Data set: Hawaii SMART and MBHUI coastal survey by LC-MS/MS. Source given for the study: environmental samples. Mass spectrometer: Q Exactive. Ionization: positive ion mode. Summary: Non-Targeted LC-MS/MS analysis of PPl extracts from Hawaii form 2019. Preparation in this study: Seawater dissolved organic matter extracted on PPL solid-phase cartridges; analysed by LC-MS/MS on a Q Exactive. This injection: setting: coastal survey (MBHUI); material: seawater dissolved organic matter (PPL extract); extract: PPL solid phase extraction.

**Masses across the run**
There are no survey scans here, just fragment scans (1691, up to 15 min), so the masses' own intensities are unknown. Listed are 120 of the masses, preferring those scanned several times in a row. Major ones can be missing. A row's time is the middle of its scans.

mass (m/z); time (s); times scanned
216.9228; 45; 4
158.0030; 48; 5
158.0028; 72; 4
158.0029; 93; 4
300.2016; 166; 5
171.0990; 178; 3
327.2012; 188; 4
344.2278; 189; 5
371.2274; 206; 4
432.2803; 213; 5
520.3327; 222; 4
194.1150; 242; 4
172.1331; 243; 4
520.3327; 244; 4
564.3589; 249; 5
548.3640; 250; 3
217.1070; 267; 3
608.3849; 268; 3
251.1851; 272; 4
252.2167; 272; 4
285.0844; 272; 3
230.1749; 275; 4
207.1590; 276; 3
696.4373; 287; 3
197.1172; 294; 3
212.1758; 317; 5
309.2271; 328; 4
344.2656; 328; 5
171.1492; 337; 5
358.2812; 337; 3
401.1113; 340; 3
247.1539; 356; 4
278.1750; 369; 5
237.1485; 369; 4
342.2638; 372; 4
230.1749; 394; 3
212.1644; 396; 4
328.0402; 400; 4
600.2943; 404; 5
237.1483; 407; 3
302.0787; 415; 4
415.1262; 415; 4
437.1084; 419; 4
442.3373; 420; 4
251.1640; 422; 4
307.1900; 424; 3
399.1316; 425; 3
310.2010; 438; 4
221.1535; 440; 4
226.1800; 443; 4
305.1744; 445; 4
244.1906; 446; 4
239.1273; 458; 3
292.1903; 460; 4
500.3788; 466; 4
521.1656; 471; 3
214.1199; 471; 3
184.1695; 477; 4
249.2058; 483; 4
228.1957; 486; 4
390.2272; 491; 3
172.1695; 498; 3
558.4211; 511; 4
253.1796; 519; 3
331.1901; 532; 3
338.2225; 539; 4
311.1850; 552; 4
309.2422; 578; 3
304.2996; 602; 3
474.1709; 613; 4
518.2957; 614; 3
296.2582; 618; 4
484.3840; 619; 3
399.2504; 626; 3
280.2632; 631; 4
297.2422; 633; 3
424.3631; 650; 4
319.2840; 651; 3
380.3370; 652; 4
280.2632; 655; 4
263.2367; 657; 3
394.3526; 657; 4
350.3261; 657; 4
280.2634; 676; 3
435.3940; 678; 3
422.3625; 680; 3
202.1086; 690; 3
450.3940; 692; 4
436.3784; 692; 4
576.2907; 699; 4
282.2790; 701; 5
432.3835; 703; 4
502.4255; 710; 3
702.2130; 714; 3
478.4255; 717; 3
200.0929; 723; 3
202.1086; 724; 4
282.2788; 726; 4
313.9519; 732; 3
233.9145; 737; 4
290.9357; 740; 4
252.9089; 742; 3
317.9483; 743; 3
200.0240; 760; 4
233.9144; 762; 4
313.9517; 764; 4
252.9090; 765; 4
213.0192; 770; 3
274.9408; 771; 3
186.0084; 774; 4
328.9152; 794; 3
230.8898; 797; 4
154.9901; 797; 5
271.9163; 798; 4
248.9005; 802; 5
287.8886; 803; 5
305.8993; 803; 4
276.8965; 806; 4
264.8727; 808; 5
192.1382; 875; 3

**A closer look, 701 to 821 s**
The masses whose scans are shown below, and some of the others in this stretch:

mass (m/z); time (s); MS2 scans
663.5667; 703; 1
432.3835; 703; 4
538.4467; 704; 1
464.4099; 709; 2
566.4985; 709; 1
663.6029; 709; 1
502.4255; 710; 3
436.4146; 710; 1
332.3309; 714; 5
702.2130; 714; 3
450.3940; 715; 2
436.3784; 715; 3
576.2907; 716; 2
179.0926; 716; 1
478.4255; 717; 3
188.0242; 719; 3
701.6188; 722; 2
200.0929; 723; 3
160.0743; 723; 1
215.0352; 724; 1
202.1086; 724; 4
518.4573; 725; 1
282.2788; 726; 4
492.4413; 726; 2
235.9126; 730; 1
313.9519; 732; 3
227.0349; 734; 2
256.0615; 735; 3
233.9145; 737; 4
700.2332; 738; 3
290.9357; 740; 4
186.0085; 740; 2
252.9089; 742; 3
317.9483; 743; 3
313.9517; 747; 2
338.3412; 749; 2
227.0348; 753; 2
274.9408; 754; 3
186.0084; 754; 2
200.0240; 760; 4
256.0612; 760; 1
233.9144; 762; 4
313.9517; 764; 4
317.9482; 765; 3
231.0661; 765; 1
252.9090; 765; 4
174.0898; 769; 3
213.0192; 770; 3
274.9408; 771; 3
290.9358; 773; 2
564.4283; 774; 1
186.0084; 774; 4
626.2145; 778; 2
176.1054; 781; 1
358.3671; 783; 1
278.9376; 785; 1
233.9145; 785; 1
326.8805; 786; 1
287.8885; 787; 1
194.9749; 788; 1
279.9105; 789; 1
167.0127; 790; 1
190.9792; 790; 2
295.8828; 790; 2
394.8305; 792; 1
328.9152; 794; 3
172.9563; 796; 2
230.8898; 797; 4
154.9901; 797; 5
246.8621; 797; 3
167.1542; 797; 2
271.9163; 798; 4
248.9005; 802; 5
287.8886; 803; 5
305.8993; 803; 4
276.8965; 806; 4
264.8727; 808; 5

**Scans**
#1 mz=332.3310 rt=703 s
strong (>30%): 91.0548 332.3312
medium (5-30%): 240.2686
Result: Benzyl-dimethyl-tetradecylammonium, CCCCCCCCCCCCCC[N+](C)(C)Cc1ccccc1 or a close isomer (C23H42N, [M]+). Estimated probability 0.97. Class: Benzene and substituted derivatives.
Peak formulas, by exact mass:
  91.0548 C7H7+
  240.2686 C16H34N+
  332.3312 C23H42N+ precursor

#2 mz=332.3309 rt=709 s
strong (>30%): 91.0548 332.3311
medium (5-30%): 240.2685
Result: Benzyl-dimethyl-tetradecylammonium, CCCCCCCCCCCCCC[N+](C)(C)Cc1ccccc1 or a close isomer (C23H42N, [M]+). Estimated probability 0.97. Class: Benzene and substituted derivatives.
Peak formulas, by exact mass:
  91.0548 C7H7+
  240.2685 C16H34N+
  332.3311 C23H42N+ precursor

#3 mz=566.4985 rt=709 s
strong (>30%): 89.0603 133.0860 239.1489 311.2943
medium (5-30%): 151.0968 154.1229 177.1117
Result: By mass alone: 154.1229 C9H16NO+, 133.0860 C6H13O3+, 89.0603 C4H9O2+. Often a marker: 133.0860 (polyethylene glycol unit), 89.0603 (polyethylene glycol unit); isomers are possible. No formula scored well. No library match.

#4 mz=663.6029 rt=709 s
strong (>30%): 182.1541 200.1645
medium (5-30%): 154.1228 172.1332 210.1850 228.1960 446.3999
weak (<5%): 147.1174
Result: Candidate ion formulas, none certain: C41H79N2O4+ 0.81. If C41H79N2O4+: assigned product ions: 446.3999 C29H52NO2+, 228.1960 C13H26NO2+, 210.1850 C13H24NO+, 200.1645 C11H22NO2+, 182.1541 C11H20NO+, 172.1332 C9H18NO2+, 154.1228 C9H16NO+, 147.1174 C11H15+. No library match.

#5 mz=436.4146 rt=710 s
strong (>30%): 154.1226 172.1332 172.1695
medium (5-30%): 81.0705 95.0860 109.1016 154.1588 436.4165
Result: Tentative composition C28H54NO2+. Estimated probability 0.54.
Peak formulas, by exact mass:
  81.0705 C6H9+
  95.0860 C7H11+
  109.1016 C8H13+
  154.1226 C9H16NO+
  154.1588 C10H20N+
  172.1332 C9H18NO2+
  172.1695 C10H22NO+
  436.4165 C28H54NO2+ precursor

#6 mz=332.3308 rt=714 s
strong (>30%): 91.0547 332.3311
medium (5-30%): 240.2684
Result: Benzyl-dimethyl-tetradecylammonium, CCCCCCCCCCCCCC[N+](C)(C)Cc1ccccc1 or a close isomer (C23H42N, [M]+). Estimated probability 0.97. Class: Benzene and substituted derivatives.
Peak formulas, by exact mass:
  91.0547 C7H7+
  240.2684 C16H34N+
  332.3311 C23H42N+ precursor

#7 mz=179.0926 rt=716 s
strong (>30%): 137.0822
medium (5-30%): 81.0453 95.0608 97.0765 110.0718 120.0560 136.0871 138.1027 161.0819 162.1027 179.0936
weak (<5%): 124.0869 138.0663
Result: Ion C8H11N4O+, likely [M+H]+ of C8H10N4O; structure open. Estimated probability 0.81.
Peak formulas, by exact mass:
  81.0453 C4H5N2+
  95.0608 C5H7N2+
  97.0765 C5H9N2+
  110.0718 C5H8N3+
  120.0560 C6H6N3+
  124.0869 C6H10N3+
  136.0871 C7H10N3+
  137.0822 C6H9N4+
  138.0663 C6H8N3O+
  161.0819 C8H9N4+
  179.0936 C8H11N4O+ precursor

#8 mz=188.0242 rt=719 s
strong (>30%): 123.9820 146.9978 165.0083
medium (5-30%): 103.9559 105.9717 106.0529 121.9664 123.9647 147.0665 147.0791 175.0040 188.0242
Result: Probably not a sample metabolite as such: iron adduct ion, FeC5H12N2O2+. This scan alone may not settle the call. Estimated probability 0.79.

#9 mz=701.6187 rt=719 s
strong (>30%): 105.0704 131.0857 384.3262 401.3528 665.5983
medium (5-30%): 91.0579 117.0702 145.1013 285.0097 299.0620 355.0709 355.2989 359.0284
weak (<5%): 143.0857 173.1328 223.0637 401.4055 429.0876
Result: Tentatively CCCCCCC(O)CCCCCCCCCCC(=O)NCc1cccc(CNC(=O)CCCCCCCCCCC(O)CCCCCC)c1 or a related isomer (C44H80N2O4, [M+H]+). Estimated probability 0.52.
Peak formulas, by exact mass:
  105.0704 C8H9+
  117.0702 C9H9+
  131.0857 C10H11+
  143.0857 C11H11+
  145.1013 C11H13+
  173.1328 C13H17+
  384.3262 C26H42NO+
  401.3528 C26H45N2O+
  665.5983 C44H77N2O2+

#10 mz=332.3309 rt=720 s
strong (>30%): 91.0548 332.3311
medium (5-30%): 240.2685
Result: Benzyl-dimethyl-tetradecylammonium, CCCCCCCCCCCCCC[N+](C)(C)Cc1ccccc1 or a close isomer (C23H42N, [M]+). Estimated probability 0.97. Class: Benzene and substituted derivatives.
Peak formulas, by exact mass:
  91.0548 C7H7+
  240.2685 C16H34N+
  332.3311 C23H42N+ precursor

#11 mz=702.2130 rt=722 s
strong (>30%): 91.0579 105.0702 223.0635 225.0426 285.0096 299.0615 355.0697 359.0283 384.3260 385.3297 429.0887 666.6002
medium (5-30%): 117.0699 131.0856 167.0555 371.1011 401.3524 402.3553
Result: Likely siloxane background ion. Estimated probability 0.95.

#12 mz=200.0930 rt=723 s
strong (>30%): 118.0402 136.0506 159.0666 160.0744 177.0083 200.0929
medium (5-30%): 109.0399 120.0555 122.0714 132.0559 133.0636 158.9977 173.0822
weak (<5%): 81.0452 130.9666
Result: Composition C10H10N5+; not identified further. This scan alone may not settle the call. Estimated probability 0.91.
Peak formulas, by exact mass:
  81.0452 C4H5N2+
  118.0402 C6H4N3+
  120.0555 C6H6N3+
  122.0714 C6H8N3+
  132.0559 C7H6N3+
  133.0636 C7H7N3+•
  159.0666 C8H7N4+
  160.0744 C8H8N4+•
  173.0822 C9H9N4+
  200.0929 C10H10N5+ precursor

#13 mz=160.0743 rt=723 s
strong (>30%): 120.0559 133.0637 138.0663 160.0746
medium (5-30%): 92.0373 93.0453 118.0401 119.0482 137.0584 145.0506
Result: Precursor loses HCN to 133.0637. By mass alone: 120.0559 C6H6N3+, 118.0401 C6H4N3+, 93.0453 C5H5N2+. No formula scored well. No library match.

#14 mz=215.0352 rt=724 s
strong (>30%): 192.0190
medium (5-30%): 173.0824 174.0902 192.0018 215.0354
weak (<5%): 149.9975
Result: Probably not a sample metabolite as such: iron adduct ion, FeC6H13N3O2+. Estimated probability 0.63.

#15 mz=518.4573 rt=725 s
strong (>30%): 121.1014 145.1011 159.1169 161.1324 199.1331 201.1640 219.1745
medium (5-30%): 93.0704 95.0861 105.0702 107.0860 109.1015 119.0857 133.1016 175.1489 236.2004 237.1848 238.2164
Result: Tentative composition C33H60NO3+. Estimated probability 0.79.
Peak formulas, by exact mass:
  93.0704 C7H9+
  95.0861 C7H11+
  105.0702 C8H9+
  107.0860 C8H11+
  109.1015 C8H13+
  119.0857 C9H11+
  121.1014 C9H13+
  133.1016 C10H13+
  145.1011 C11H13+
  159.1169 C12H15+
  161.1324 C12H17+
  175.1489 C13H19+
  199.1331 C11H19O3+
  201.1640 C15H21+
  219.1745 C15H23O+
  237.1848 C15H25O2+
  238.2164 C15H28NO+

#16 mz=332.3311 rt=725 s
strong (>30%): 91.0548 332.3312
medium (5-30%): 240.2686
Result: Benzyl-dimethyl-tetradecylammonium, CCCCCCCCCCCCCC[N+](C)(C)Cc1ccccc1 or a close isomer (C23H42N, [M]+). Estimated probability 0.97.
Peak formulas, by exact mass:
  91.0548 C7H7+
  240.2686 C16H34N+
  332.3312 C23H42N+ precursor

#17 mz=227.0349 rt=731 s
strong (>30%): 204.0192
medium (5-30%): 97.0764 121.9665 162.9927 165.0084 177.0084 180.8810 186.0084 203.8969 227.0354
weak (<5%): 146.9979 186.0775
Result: Probably not a sample metabolite as such: iron adduct ion, FeC7H13N3O2+. Estimated probability 0.81.

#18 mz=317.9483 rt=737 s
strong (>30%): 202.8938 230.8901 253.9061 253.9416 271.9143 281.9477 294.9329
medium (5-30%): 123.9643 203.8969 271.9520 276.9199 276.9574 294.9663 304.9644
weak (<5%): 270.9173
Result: Likely inorganic or metal-containing ion. Estimated probability 0.80.

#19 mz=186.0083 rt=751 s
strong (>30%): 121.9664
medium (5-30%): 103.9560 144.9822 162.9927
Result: Likely inorganic or metal-containing ion. Estimated probability 0.80.

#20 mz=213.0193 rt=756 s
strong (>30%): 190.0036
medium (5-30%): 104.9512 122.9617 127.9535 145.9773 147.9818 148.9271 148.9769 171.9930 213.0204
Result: Probably not a sample metabolite as such: iron adduct ion, FeC6H11N3O2+. Estimated probability 0.89.

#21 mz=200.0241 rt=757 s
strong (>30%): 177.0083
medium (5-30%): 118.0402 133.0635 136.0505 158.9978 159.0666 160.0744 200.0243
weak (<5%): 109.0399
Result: Probably not a sample metabolite as such: iron adduct ion, FeC6H12N2O2+. Estimated probability 0.57.

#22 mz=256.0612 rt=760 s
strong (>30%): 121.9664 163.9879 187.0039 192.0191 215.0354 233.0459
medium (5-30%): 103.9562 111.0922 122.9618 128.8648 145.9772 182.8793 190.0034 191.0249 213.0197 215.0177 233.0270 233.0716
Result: Probably not a sample metabolite as such: iron adduct ion, FeC8H16N4O2+. Estimated probability 0.85.

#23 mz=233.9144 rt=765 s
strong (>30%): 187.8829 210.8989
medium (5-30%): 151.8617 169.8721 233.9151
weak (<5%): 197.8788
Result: Likely inorganic or metal-containing ion. Estimated probability 0.80.

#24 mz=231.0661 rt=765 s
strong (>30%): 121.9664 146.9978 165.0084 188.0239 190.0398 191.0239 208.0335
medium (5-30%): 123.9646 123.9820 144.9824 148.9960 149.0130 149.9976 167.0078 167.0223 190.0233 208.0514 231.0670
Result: Probably not a sample metabolite as such: iron adduct ion, FeC7H17N3O2+. Estimated probability 0.83.

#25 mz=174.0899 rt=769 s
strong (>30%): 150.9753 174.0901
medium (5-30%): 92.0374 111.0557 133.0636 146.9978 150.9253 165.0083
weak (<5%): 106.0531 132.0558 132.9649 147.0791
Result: By mass alone: 132.0558 C7H6N3+. No formula scored well. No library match.

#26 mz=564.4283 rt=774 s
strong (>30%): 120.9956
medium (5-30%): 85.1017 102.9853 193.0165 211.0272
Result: Ion C30H62NO6S+, likely [M+NH4]+ of C30H58O6S; structure open. Estimated probability 0.83.
Peak formulas, by exact mass:
  85.1017 C6H13+
  102.9853 C3H3O2S+
  120.9956 C3H5O3S+
  193.0165 C6H9O5S+
  211.0272 C6H11O6S+
Candidates for C30H58O6S [M+NH4]+, with the chance of each:
  Propanoic acid, 3,3'-sulfonylbis-, didodecyl ester, CCCCCCCCCCCCOC(=O)CCS(=O)(=O)CCC(=O)OCCCCCCCCCCCC (46%)
  none of these (54%)

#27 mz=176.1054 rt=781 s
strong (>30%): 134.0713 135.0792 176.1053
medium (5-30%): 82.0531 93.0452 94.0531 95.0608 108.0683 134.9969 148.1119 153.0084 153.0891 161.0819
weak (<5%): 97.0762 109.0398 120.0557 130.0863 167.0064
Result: By mass alone: 148.1119 C10H14N+, 134.0713 C7H8N3+. No formula scored well. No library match.

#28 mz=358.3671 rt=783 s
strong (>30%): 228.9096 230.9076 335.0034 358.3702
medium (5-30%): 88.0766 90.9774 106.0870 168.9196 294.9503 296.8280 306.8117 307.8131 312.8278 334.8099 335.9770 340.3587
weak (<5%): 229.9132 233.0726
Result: Precursor loses H2O to 340.3587. By mass alone: 106.0870 C4H12NO2+, 88.0766 C4H10NO+. No formula scored well. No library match.

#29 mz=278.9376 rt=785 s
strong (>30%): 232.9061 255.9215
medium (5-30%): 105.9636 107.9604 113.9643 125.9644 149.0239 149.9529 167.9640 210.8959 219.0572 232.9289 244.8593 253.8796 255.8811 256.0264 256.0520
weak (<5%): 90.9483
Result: Likely inorganic or metal-containing ion. Estimated probability 0.80.

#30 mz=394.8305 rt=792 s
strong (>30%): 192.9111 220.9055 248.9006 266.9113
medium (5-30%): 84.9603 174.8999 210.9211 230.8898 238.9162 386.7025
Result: Likely inorganic or metal-containing ion. Estimated probability 0.80.

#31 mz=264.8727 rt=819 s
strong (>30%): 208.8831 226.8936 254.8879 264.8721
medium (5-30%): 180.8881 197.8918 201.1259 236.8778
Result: Likely inorganic or metal-containing ion. Estimated probability 0.80.

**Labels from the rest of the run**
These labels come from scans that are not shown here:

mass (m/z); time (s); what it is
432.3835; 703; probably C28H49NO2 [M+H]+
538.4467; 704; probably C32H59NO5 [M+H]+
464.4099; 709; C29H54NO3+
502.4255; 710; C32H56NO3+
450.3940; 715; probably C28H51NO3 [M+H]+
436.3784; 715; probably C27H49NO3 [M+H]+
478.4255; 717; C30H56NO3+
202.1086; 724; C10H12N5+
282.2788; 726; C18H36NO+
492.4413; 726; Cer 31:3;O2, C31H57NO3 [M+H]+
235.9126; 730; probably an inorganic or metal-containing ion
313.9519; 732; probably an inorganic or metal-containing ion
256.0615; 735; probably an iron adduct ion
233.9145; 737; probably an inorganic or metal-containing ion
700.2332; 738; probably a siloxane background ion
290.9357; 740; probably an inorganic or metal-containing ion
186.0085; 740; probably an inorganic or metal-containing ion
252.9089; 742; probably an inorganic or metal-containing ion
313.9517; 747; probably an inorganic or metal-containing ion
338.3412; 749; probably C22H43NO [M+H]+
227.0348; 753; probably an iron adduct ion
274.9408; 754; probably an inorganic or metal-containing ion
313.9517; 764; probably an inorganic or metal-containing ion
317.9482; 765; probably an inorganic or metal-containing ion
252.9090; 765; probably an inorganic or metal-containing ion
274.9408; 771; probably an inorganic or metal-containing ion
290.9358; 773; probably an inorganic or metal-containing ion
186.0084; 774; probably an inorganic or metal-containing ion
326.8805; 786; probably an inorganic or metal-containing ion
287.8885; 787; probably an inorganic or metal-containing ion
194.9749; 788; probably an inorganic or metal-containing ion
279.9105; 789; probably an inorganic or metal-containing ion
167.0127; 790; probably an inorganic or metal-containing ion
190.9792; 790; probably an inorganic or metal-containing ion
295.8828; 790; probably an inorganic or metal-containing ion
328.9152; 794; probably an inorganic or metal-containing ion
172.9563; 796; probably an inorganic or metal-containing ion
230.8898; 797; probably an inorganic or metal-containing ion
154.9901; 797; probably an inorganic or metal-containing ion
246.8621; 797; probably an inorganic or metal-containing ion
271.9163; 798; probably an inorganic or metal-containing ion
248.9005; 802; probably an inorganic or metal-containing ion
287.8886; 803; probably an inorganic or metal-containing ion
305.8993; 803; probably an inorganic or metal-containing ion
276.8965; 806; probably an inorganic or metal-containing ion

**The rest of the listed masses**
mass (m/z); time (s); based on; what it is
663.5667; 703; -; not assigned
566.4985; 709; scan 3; not assigned
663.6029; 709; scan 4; not assigned
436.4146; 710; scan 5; tentatively C28H54NO2+
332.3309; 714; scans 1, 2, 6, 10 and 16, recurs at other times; Benzyl-dimethyl-tetradecylammonium or an isomer, C23H42N [M]+, usually a lab contaminant (perhaps background, or a peak's tail)
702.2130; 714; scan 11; probably a siloxane background ion
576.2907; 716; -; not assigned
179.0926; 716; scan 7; probably C8H10N4O [M+H]+
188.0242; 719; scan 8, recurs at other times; probably an iron adduct ion (perhaps background, or a peak's tail)
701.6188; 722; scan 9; tentatively CCCCCCC(O)CCCCCCCCCCC(=O)NCc1cccc(CNC(=O)CCCCCCCCCCC(O)CCCCCC)c1 or an isomer, C44H80N2O4 [M+H]+, usually a lab contaminant
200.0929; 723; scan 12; probably C10H10N5+
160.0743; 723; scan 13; not assigned
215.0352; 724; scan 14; probably an iron adduct ion
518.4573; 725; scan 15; tentatively C33H60NO3+
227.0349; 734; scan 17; probably an iron adduct ion
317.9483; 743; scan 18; probably an inorganic or metal-containing ion
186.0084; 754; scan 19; probably an inorganic or metal-containing ion
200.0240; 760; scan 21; probably an iron adduct ion
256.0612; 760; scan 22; probably an iron adduct ion
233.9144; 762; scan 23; probably an inorganic or metal-containing ion
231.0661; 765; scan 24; probably an iron adduct ion
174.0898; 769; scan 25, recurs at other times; not assigned (perhaps background, or a peak's tail)
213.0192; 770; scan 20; probably an iron adduct ion
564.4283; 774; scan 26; probably C30H58O6S [M+NH4]+
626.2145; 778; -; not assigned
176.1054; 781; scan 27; not assigned
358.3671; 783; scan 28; not assigned
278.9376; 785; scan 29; probably an inorganic or metal-containing ion
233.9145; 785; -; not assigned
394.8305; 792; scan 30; probably an inorganic or metal-containing ion
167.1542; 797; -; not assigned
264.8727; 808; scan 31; probably an inorganic or metal-containing ion